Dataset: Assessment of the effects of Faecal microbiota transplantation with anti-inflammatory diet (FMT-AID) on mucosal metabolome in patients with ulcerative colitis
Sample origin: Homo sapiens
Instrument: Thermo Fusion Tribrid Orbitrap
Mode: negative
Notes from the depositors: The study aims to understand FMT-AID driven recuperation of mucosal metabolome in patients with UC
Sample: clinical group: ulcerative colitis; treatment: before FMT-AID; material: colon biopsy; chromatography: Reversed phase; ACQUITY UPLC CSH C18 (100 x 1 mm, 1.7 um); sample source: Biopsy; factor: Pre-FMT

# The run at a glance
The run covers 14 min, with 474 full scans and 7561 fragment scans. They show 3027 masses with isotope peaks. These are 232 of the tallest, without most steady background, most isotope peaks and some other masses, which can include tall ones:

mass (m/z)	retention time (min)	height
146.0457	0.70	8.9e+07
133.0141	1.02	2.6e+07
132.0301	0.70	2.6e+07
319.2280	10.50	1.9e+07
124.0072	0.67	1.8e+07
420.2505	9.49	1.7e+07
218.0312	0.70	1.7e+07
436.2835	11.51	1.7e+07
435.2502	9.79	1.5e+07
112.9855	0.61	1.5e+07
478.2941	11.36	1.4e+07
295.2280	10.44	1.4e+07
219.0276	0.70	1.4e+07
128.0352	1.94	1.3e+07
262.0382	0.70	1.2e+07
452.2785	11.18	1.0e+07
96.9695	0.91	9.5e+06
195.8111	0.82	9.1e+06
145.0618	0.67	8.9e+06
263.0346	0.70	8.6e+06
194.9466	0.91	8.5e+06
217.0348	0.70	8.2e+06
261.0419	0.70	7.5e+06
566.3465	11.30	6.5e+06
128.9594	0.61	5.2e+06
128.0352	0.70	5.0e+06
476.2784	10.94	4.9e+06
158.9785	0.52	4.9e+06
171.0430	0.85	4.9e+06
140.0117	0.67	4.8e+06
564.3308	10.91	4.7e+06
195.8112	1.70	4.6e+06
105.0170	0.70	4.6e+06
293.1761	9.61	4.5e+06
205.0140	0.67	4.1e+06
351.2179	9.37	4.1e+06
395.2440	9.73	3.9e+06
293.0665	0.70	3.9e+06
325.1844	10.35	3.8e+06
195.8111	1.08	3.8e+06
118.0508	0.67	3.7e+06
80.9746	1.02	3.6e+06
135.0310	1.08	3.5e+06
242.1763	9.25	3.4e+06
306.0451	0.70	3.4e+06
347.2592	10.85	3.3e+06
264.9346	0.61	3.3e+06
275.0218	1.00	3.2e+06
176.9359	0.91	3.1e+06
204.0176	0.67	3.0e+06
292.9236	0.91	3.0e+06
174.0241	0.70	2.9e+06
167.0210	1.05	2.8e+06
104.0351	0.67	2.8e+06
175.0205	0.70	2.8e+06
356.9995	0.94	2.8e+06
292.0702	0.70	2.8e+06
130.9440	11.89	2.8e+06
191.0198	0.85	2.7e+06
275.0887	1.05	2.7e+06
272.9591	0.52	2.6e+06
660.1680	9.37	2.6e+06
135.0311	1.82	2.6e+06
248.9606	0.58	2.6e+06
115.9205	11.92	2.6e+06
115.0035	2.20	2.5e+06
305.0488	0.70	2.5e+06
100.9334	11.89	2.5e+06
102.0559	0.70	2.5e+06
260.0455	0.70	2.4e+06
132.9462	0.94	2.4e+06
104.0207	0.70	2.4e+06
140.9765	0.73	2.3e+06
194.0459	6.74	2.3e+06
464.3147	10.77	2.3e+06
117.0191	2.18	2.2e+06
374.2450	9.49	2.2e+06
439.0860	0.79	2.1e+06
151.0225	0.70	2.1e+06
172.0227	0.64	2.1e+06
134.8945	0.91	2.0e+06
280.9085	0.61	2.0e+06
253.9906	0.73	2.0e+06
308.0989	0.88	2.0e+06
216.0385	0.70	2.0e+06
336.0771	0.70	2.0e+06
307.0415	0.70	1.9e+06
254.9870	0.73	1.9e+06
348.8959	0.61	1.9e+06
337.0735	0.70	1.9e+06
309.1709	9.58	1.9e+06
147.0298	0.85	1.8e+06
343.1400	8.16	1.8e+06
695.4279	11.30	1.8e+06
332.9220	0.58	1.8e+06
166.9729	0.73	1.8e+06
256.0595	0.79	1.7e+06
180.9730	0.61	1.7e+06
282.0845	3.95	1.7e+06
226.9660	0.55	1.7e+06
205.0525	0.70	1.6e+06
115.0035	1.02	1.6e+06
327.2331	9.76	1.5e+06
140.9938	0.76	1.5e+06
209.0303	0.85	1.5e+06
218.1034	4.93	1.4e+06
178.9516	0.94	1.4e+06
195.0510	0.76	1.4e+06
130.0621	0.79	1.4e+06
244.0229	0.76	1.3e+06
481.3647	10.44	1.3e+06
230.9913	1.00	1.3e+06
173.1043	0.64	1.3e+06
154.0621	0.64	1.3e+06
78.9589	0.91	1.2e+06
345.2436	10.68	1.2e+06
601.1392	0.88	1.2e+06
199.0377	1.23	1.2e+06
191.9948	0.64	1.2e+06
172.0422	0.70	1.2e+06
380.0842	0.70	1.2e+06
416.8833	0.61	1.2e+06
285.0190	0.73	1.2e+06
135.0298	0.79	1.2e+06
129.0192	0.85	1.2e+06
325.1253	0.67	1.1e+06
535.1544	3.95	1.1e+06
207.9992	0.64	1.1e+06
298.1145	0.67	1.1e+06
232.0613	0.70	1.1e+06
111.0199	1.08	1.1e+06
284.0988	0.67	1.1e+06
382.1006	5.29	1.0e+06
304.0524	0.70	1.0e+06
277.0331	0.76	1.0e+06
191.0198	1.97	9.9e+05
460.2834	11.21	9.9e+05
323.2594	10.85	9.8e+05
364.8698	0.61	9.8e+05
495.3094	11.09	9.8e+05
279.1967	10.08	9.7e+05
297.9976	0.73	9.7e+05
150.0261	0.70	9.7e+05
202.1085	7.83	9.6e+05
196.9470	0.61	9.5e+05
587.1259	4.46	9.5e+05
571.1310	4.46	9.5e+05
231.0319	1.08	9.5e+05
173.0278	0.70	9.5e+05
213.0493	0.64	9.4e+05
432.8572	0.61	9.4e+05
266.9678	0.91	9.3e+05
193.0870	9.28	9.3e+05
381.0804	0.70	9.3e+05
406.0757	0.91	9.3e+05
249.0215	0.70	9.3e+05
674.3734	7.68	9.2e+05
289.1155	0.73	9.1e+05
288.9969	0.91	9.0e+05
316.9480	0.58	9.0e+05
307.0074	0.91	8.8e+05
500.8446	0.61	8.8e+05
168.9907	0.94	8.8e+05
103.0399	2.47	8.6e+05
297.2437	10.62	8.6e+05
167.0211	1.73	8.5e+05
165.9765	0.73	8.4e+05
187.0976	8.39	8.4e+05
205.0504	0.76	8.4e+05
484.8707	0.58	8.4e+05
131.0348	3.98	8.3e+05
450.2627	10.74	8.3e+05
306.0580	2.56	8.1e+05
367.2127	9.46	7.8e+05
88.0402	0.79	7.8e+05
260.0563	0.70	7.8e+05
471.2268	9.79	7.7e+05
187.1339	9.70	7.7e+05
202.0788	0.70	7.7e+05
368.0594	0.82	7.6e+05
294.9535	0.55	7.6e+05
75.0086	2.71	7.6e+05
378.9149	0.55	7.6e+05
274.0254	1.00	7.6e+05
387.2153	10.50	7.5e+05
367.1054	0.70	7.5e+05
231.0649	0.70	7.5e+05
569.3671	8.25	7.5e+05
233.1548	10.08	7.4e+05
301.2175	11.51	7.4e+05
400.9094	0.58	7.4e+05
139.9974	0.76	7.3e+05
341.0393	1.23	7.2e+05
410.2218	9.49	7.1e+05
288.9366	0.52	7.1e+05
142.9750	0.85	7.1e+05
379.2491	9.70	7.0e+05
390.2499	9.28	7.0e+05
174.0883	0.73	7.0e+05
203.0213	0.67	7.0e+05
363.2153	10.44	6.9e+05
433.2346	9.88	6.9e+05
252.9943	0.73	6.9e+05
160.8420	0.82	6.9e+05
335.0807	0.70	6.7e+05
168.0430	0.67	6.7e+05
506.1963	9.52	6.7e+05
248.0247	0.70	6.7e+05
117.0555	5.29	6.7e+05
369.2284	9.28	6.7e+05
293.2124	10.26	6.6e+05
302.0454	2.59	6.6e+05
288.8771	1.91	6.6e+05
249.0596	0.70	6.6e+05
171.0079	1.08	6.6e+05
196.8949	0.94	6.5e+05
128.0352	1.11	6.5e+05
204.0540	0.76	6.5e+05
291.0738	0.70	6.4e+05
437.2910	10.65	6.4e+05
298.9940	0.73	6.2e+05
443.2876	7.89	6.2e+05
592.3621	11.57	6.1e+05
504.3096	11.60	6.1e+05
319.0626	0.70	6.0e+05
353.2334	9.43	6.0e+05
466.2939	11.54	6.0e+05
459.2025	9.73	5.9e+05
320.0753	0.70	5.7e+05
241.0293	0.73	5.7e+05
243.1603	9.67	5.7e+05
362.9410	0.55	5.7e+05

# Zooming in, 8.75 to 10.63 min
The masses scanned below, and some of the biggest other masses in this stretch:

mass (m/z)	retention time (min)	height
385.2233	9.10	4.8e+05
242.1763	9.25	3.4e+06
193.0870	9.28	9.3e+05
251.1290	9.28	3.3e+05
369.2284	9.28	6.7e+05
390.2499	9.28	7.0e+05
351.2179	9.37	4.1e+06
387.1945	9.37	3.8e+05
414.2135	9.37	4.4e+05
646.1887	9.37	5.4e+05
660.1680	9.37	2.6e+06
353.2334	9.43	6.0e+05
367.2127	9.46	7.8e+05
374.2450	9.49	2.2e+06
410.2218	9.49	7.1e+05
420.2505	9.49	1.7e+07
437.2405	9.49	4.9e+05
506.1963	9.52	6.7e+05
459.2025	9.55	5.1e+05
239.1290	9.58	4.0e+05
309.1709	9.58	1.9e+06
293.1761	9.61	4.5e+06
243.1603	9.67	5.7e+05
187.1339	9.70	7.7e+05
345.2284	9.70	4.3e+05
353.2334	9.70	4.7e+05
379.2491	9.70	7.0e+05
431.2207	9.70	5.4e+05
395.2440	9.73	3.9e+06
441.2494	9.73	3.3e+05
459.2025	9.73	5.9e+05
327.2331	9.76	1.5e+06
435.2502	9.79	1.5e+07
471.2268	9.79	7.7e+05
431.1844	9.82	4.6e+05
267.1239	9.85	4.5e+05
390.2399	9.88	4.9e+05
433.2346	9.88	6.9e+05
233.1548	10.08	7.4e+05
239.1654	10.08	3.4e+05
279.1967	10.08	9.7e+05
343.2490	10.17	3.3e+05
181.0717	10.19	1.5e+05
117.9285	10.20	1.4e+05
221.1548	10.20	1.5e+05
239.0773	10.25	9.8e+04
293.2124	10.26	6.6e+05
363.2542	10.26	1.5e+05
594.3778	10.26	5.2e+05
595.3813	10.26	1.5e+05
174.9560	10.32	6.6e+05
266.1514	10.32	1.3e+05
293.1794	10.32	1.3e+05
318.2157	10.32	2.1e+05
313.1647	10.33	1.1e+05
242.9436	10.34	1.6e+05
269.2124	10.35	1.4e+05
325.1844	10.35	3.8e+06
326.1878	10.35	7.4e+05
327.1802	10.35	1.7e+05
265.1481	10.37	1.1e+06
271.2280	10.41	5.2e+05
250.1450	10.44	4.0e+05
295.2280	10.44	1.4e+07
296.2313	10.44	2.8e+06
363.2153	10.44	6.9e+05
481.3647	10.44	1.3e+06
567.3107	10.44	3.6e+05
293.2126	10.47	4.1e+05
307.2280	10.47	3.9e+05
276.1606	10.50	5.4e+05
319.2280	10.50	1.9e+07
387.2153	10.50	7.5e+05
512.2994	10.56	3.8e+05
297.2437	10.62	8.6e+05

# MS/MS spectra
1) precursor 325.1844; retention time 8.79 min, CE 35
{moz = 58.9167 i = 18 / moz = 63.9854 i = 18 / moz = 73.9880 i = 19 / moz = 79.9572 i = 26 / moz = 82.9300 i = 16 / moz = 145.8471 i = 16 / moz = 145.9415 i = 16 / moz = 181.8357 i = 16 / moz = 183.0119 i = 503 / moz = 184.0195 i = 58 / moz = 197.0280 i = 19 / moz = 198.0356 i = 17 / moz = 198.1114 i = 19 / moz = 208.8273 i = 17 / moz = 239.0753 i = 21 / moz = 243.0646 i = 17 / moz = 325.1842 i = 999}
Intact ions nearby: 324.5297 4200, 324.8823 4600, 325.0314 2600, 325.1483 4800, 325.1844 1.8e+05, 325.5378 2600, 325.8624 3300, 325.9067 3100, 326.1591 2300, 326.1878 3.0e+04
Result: Tentatively 4-dodecan-6-ylbenzenesulfonic acid, CCCCCCC(CCCCC)c1ccc(S(=O)(=O)O)cc1 or a related isomer (C18H30O3S, [M-H]-). (p = 0.51). Likely class: Benzene and substituted derivatives.
Peaks: 183.0119 = C8H7O3S- | 184.0195 = C8H8O3S-• | 325.1842 = C18H29O3S- precursor

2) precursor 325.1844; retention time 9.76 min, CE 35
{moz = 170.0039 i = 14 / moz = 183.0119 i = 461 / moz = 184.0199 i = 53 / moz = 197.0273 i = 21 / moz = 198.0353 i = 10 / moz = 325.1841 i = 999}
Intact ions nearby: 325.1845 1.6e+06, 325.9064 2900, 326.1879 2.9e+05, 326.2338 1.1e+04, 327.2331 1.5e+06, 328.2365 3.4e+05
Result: Ion formula C18H29O3S-; adduct and structure open. (p = 1.00). Likely class: Benzene and substituted derivatives.
Peaks: 183.0119 = C8H7O3S- | 184.0199 = C8H8O3S-• | 197.0273 = C9H9O3S- | 325.1841 = C18H29O3S- precursor

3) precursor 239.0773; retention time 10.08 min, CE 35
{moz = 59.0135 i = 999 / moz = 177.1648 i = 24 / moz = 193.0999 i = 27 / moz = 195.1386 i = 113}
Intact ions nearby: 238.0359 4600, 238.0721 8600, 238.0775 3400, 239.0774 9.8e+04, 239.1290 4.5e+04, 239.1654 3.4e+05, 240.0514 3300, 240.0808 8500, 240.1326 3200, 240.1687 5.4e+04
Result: Ion formula C8H15O8-; adduct and structure open. (p = 0.99).
Peaks: 59.0135 = C2H3O2-

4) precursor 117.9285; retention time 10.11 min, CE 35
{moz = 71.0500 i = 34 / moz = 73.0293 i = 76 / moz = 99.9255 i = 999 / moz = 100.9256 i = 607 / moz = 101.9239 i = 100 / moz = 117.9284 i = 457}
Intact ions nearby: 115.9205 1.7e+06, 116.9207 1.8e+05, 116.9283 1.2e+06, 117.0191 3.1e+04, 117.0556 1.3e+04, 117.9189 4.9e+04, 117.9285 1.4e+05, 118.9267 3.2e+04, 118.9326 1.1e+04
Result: Likely inorganic or metal-containing ion. (p = 0.80)

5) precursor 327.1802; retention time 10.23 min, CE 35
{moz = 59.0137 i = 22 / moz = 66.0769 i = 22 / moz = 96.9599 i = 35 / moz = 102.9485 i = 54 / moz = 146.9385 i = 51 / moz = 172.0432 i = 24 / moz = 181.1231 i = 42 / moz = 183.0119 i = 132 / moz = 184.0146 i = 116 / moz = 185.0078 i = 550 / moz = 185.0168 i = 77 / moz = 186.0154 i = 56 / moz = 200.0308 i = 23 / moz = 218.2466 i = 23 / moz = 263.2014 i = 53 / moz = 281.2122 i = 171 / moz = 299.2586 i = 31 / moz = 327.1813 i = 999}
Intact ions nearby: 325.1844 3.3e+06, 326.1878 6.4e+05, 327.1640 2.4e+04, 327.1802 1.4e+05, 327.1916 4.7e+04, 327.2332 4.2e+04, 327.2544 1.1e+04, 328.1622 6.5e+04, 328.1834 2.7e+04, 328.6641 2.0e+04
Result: Best ion formula, uncertain: C18H29O3S-. What was isolated is the M+2 isotope of that ion. The spectrum may be mixed.

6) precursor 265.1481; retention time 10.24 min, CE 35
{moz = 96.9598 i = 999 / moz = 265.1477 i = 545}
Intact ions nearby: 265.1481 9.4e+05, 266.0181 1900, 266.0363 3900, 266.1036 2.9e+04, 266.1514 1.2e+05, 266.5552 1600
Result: Likely formula C12H26O4S ([M-H]-, ion C12H25O4S-). (p = 0.84). Likely class: Organic sulfuric acids and derivatives.
Peaks: 96.9598 = HO4S- | 265.1477 = C12H25O4S- precursor

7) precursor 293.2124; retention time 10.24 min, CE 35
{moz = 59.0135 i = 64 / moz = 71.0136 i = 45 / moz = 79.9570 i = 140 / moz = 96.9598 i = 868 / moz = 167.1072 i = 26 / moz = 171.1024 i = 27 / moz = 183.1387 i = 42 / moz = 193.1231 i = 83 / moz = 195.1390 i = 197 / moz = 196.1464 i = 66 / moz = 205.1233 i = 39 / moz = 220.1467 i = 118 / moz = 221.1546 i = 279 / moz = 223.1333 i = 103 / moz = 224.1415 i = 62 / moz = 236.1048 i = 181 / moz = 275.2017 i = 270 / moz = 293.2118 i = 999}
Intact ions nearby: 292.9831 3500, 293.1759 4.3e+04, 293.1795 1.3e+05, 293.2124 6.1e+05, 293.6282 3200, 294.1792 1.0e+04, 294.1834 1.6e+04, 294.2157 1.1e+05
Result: Likely formula C18H30O3 ([M-H]-, ion C18H29O3-).

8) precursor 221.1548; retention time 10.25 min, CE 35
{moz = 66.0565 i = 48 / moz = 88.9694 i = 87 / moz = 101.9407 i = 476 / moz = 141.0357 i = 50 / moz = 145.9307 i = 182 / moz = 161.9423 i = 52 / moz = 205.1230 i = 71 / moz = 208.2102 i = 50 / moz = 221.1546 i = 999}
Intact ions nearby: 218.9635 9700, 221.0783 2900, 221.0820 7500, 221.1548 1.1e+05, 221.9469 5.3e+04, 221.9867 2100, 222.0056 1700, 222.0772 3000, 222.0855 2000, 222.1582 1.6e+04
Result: Best ion formula, uncertain: C14H21O2-.

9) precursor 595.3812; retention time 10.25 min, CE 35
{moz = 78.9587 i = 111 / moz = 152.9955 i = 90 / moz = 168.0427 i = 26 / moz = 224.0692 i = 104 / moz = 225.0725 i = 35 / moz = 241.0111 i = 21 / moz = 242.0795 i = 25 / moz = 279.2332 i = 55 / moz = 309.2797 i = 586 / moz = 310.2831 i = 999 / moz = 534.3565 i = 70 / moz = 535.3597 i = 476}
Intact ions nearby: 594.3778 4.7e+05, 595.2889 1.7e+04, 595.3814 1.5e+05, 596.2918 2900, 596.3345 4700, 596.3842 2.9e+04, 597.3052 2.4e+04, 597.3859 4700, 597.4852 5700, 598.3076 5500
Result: Ion formula C29H57NO9P-; adduct and structure open. What was isolated is the M+1 isotope of that ion.

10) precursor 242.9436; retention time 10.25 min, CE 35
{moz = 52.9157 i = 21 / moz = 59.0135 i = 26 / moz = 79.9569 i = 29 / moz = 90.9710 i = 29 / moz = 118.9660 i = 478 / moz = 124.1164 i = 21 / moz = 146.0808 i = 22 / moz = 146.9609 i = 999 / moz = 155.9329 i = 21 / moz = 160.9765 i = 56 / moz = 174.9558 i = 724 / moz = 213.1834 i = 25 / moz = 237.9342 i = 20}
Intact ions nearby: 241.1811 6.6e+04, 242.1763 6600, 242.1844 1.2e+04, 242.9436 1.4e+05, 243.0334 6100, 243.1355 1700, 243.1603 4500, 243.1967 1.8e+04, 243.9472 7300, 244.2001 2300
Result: Likely inorganic or metal-containing ion. (p = 0.80)

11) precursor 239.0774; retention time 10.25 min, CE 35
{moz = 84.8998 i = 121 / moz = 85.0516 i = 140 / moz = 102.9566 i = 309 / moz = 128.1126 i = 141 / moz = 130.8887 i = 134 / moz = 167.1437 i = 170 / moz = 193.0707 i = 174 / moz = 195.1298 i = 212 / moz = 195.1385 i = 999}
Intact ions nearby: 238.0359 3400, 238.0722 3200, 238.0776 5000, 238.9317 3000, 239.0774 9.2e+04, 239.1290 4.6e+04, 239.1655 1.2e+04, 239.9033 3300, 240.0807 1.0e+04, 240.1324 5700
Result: Best ion formula, uncertain: C8H15O8-. This scan alone may not settle the call. Much of the strong signal is not assigned to this ion.

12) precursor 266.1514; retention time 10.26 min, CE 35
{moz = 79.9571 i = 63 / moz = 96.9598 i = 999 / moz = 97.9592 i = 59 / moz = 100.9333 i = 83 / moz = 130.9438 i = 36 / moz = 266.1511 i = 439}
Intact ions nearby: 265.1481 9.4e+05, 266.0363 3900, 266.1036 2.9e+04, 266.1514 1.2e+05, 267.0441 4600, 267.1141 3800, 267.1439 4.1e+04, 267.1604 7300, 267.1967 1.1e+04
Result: Likely formula C12H26O4S ([M-H]-, ion C12H25O4S-). (p = 0.78) Likely class: Organic sulfuric acids and derivatives. What was isolated is the M+1 isotope of that ion.

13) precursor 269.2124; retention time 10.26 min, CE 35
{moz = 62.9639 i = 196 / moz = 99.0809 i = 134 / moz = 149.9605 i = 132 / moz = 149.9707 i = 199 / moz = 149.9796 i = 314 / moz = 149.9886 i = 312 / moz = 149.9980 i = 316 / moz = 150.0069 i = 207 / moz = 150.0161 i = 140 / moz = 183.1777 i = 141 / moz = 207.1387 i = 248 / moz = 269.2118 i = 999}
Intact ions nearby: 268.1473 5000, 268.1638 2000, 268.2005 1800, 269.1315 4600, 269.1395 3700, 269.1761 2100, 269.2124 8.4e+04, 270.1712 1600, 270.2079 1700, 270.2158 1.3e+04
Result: Best ion formula, uncertain: C16H29O3-. This scan alone may not settle the call. Much of the strong signal is not assigned to this ion.

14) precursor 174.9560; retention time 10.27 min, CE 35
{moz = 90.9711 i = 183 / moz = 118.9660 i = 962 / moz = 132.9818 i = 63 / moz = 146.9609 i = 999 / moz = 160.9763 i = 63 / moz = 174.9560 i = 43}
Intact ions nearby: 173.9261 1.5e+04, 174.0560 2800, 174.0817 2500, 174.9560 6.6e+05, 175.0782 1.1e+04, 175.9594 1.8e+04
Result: Likely calcium adduct ion: CaC3H3O6-. (p = 0.89)

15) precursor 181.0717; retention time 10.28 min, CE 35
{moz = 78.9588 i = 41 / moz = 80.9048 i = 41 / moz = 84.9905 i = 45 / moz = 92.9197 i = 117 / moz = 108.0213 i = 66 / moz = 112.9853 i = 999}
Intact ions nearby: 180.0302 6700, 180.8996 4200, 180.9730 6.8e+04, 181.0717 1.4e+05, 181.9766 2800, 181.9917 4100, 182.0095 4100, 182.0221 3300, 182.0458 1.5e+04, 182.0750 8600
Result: Best ion formula, uncertain: C6H13O6-. This scan alone may not settle the call. Much of the strong signal is not assigned to this ion.

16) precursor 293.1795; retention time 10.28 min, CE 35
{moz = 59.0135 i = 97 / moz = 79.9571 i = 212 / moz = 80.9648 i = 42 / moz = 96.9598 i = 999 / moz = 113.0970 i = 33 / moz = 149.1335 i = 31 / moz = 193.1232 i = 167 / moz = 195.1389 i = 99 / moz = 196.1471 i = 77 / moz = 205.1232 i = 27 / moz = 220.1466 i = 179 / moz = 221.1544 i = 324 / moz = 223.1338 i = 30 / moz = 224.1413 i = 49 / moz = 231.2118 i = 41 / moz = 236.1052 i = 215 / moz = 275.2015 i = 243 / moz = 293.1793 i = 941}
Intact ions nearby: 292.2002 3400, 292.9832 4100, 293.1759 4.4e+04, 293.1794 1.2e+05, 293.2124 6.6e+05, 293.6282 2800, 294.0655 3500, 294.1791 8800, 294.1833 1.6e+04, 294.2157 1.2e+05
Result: Likely formula C14H30O4S ([M-H]-, ion C14H29O4S-). (p = 0.94) Likely class: Organic sulfuric acids and derivatives. The spectrum may be mixed.
Peaks: 59.0135 = C2H3O2- | 80.9648 = HO3S- | 96.9598 = HO4S- | 193.1232 = C12H17O2- | 195.1389 = C12H19O2- | 221.1544 = C14H21O2- | 293.1793 = C14H29O4S- precursor

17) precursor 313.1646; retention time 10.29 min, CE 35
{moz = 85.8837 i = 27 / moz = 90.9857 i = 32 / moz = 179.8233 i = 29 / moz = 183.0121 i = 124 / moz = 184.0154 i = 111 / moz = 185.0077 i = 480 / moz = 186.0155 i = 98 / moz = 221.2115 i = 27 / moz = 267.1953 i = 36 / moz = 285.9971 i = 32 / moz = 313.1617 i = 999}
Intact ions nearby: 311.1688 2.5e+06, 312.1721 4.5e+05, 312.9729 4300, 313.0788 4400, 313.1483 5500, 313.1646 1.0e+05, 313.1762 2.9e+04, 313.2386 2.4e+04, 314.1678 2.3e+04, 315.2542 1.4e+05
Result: Best ion formula, uncertain: C17H27O3S-. What was isolated is the M+2 isotope of that ion.

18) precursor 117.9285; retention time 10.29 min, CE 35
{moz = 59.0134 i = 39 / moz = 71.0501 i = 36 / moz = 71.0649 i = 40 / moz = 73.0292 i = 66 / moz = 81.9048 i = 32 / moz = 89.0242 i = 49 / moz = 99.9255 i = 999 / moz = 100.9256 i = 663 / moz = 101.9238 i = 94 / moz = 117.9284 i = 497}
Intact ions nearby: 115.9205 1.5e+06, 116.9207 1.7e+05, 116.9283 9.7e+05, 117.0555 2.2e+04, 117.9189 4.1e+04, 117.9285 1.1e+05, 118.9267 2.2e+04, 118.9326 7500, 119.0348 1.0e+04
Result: Likely inorganic or metal-containing ion. (p = 0.80)

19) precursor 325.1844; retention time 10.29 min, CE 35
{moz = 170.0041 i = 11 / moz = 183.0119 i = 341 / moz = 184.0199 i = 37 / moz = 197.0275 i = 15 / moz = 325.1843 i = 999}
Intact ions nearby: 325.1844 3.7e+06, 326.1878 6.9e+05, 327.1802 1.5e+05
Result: Tentatively 4-dodecan-6-ylbenzenesulfonic acid, CCCCCCC(CCCCC)c1ccc(S(=O)(=O)O)cc1 or a related isomer (C18H30O3S, [M-H]-). (p = 0.52). Likely class: Benzene and substituted derivatives.
Peaks: 183.0119 = C8H7O3S- | 184.0199 = C8H8O3S-• | 197.0275 = C9H9O3S- | 325.1843 = C18H29O3S- precursor

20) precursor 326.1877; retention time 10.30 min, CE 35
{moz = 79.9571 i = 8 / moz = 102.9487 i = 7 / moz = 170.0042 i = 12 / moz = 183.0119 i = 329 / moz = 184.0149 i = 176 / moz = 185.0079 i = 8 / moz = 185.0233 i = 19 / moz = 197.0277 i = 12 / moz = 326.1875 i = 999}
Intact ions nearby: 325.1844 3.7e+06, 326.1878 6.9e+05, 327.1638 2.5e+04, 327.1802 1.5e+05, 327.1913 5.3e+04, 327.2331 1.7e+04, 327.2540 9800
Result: Likely formula C18H30O3S ([M-H]-, ion C18H29O3S-). (p = 0.93) Likely class: Benzene and substituted derivatives. What was isolated is the M+1 isotope of that ion.

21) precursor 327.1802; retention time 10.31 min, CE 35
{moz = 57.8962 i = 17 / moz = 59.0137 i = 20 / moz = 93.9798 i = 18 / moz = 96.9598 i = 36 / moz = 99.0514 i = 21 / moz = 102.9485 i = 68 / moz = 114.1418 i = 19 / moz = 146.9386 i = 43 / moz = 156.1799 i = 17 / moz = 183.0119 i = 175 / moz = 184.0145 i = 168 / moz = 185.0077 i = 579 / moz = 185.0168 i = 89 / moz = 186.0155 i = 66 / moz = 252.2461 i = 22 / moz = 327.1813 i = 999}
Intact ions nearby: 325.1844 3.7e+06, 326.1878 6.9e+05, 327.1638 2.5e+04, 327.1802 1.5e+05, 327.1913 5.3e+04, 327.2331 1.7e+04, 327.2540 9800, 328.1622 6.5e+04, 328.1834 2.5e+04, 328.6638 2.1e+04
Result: Best ion formula, uncertain: C18H29O3S-. What was isolated is the M+2 isotope of that ion.

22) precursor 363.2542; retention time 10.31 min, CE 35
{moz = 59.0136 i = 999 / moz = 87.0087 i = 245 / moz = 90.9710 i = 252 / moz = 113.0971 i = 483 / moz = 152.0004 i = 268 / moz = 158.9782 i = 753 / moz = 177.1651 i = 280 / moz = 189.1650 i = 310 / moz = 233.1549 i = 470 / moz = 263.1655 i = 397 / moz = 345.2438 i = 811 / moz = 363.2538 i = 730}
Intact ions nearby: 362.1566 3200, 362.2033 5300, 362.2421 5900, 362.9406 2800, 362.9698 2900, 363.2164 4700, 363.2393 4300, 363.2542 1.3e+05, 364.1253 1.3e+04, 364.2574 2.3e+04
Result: Likely formula C22H36O4 ([M-H]-, ion C22H35O4-). (p = 0.93).
Peaks: 59.0136 = C2H3O2- | 87.0087 = C3H3O3- | 113.0971 = C7H13O- | 177.1651 = C13H21- | 189.1650 = C14H21- | 233.1549 = C15H21O2- | 263.1655 = C16H23O3- | 345.2438 = C22H33O3- | 363.2538 = C22H35O4- precursor

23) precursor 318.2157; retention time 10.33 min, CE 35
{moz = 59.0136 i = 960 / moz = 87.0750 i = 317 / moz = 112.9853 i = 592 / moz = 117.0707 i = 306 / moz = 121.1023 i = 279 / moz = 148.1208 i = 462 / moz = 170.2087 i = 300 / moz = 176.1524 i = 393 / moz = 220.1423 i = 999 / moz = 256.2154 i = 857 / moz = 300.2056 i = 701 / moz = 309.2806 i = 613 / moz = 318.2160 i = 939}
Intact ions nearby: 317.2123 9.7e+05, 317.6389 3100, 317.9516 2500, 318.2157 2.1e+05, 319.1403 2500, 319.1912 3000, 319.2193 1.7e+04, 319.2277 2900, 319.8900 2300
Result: Best ion formula, uncertain: C20H29O3-. What was isolated is the M+1 isotope of that ion.

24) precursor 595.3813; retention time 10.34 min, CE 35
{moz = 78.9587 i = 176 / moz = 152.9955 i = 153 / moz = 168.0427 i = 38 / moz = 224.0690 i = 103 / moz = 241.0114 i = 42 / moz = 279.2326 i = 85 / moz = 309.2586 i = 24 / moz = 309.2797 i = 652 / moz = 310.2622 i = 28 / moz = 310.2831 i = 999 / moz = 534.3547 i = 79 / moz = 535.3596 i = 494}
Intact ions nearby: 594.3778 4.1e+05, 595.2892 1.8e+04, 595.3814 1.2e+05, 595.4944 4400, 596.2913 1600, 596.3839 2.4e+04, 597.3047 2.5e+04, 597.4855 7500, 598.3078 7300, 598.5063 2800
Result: Ion formula C29H57NO9P-; adduct and structure open. What was isolated is the M+1 isotope of that ion.

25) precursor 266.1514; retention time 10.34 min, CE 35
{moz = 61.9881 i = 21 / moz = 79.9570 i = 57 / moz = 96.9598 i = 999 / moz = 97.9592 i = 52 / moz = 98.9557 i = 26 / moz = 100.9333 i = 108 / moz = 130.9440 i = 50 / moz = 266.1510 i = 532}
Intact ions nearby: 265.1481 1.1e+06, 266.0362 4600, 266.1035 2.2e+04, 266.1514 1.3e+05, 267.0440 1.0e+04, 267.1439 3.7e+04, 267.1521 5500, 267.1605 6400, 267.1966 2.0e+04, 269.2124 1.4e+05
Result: Likely Dodecyl sulfate, CCCCCCCCCCCCOS(=O)(=O)O or a close isomer (C12H26O4S, [M-H]-). (p = 0.74) Likely class: Organic sulfuric acids and derivatives. What was isolated is the M+1 isotope of that ion.

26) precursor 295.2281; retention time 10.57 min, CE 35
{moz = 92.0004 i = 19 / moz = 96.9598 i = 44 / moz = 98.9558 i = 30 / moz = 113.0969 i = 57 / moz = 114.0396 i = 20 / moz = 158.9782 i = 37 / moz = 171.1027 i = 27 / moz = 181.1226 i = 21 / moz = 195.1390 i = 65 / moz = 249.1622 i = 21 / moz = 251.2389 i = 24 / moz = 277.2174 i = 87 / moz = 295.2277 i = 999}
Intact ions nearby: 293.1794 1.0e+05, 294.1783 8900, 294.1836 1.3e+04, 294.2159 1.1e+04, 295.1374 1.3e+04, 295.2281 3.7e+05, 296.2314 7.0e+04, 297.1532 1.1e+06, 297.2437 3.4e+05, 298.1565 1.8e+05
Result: A weak lead: FA 18:2;O, C18H32O3, [M-H]-. (p = 0.60).
Peaks: 113.0969 = C7H13O- | 171.1027 = C9H15O3- | 181.1226 = C11H17O2- | 195.1390 = C12H19O2- | 277.2174 = C18H29O2- | 295.2277 = C18H31O3- precursor

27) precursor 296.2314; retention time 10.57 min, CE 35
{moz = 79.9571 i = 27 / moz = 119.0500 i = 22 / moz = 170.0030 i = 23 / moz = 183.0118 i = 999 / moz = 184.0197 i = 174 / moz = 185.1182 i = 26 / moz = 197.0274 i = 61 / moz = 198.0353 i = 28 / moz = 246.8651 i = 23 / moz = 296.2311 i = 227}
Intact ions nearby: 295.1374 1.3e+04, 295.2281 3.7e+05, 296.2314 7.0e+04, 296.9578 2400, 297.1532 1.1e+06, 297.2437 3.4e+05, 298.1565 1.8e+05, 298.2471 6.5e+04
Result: Best ion formula, uncertain: C18H31O3-. What was isolated is the M+1 isotope of that ion.

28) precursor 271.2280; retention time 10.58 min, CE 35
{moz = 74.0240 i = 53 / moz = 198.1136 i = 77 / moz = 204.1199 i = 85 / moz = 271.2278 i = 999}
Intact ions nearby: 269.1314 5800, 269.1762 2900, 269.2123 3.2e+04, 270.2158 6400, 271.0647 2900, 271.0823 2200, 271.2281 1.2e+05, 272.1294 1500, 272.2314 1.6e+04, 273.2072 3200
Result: Best ion formula, uncertain: C16H31O3-.

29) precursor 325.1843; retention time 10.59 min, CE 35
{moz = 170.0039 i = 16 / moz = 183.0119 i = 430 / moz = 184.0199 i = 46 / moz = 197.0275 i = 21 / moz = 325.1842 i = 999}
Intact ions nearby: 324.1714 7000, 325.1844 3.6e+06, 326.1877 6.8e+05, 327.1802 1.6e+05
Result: Tentatively 4-dodecan-6-ylbenzenesulfonic acid, CCCCCCC(CCCCC)c1ccc(S(=O)(=O)O)cc1 or a related isomer (C18H30O3S, [M-H]-). (p = 0.52). Likely class: Benzene and substituted derivatives.
Peaks: 183.0119 = C8H7O3S- | 184.0199 = C8H8O3S-• | 197.0275 = C9H9O3S- | 325.1842 = C18H29O3S- precursor

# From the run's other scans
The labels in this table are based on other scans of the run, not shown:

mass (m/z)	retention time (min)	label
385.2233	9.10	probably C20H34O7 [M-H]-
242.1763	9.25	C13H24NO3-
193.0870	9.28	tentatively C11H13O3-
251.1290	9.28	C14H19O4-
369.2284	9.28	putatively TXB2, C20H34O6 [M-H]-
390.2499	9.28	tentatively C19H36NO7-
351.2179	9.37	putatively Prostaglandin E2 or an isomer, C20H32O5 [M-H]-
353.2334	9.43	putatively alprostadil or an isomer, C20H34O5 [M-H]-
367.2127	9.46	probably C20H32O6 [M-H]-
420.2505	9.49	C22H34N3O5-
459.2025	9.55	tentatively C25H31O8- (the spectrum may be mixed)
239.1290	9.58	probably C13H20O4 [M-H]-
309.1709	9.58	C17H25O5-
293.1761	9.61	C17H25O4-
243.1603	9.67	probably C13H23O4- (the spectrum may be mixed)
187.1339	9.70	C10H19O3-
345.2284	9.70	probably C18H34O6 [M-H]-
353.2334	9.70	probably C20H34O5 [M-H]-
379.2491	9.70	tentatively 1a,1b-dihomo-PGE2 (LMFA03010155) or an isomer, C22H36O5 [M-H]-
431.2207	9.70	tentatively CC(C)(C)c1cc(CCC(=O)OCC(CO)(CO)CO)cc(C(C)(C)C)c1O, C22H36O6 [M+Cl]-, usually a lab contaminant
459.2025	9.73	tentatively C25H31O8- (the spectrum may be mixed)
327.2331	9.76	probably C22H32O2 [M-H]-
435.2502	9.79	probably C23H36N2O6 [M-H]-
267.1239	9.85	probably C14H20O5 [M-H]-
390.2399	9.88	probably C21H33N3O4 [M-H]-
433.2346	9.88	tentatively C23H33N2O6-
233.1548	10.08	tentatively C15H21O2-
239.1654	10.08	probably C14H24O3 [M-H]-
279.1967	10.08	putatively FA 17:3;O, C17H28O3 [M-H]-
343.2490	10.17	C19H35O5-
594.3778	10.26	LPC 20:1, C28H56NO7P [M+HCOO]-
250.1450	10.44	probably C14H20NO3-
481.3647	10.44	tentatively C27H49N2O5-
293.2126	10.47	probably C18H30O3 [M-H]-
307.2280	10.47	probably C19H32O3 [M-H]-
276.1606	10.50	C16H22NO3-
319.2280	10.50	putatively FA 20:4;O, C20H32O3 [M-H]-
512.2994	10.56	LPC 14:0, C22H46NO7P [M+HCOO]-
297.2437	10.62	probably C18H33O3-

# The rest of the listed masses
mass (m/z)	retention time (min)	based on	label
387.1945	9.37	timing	probably [M+Cl]- of the molecule that gives 351.2179 (putatively Prostaglandin E2 or an isomer)
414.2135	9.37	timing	probably [M+NO3]- of the molecule that gives 351.2179 (putatively Prostaglandin E2 or an isomer)
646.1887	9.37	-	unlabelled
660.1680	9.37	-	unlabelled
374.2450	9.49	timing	probably [M-H]- of the molecule that gives 420.2505 (C21H33N3O3)
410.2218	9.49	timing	probably [M+Cl]- of the molecule that gives 420.2505 (C21H33N3O3)
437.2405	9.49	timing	probably [M+NO3]- of the molecule that gives 420.2505 (C21H33N3O3)
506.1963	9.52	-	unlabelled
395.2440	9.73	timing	probably [M-H]- of the molecule that gives 431.2207 (C22H36O6), usually a lab contaminant
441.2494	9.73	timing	probably [M+HCOO]- of the molecule that gives 431.2207 (C22H36O6), usually a lab contaminant
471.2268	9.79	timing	probably [M+Cl]- of the molecule that gives 435.2502 (C23H36N2O6)
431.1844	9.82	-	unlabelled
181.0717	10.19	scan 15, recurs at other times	tentatively C6H13O6- (the spectrum may be mixed) (perhaps background, or a peak's tail)
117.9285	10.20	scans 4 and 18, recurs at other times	probably an inorganic or metal-containing ion (perhaps background, or a peak's tail)
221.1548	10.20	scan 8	tentatively C14H21O2-
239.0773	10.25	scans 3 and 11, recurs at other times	C8H15O8- (perhaps background, or a peak's tail)
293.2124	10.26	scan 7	probably C18H30O3 [M-H]-
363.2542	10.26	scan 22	probably C22H36O4 [M-H]-
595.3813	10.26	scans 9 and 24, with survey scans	probably an isotope peak of 594.3778
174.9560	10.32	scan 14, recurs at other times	probably a calcium adduct ion (perhaps background, or a peak's tail)
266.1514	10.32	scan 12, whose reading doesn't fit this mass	unlabelled
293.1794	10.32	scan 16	probably C14H30O4S [M-H]- (the spectrum may be mixed)
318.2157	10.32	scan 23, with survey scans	probably an isotope peak of 317.2123
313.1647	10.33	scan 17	perhaps an isotope peak of C17H27O3S-
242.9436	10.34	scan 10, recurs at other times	probably an inorganic or metal-containing ion (perhaps background, or a peak's tail)
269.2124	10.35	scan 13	tentatively C16H29O3- (the spectrum may be mixed)
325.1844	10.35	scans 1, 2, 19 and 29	tentatively 4-dodecan-6-ylbenzenesulfonic acid or an isomer, C18H30O3S [M-H]-, usually a lab contaminant
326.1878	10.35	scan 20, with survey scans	probably an isotope peak of 325.1844
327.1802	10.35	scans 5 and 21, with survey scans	probably an isotope peak of 325.1844
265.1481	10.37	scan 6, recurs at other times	probably C12H26O4S [M-H]- (perhaps background, or a peak's tail)
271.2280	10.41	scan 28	tentatively C16H31O3-
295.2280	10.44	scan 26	tentatively FA 18:2;O, C18H32O3 [M-H]-
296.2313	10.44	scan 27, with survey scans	probably an isotope peak of 295.2280
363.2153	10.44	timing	probably [M-H+HCOONa]- of the molecule that gives 295.2280 (tentatively FA 18:2;O)
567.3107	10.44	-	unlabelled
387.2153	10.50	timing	probably [M-H+HCOONa]- of the molecule that gives 319.2280 (putatively FA 20:4;O)

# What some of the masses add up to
- At 9.37 min, 3 masses probably come from one molecule, putatively Prostaglandin E2 or an isomer (C20H32O5): 351.2179 [M-H]-, 387.1945 [M+Cl]- and 414.2135 [M+NO3]-.
- At 9.49 min, 4 masses probably come from one molecule, C21H33N3O3: 420.2505 [M+HCOO]-, 374.2450 [M-H]-, 410.2218 [M+Cl]- and 437.2405 [M+NO3]-.
- At 9.70 min, 3 masses probably come from one molecule, tentatively CC(C)(C)c1cc(CCC(=O)OCC(CO)(CO)CO)cc(C(C)(C)C)c1O (C22H36O6), usually a lab contaminant: 431.2207 [M+Cl]-, 395.2440 [M-H]- and 441.2494 [M+HCOO]-.
- At 9.79 min, 2 masses probably come from one molecule, C23H36N2O6: 435.2502 [M-H]- and 471.2268 [M+Cl]-.
- At 10.44 min, 2 masses probably come from one molecule, tentatively FA 18:2;O (C18H32O3): 295.2280 [M-H]- and 363.2153 [M-H+HCOONa]-.
- At 10.50 min, 2 masses probably come from one molecule, putatively FA 20:4;O (C20H32O3): 319.2280 [M-H]- and 387.2153 [M-H+HCOONa]-.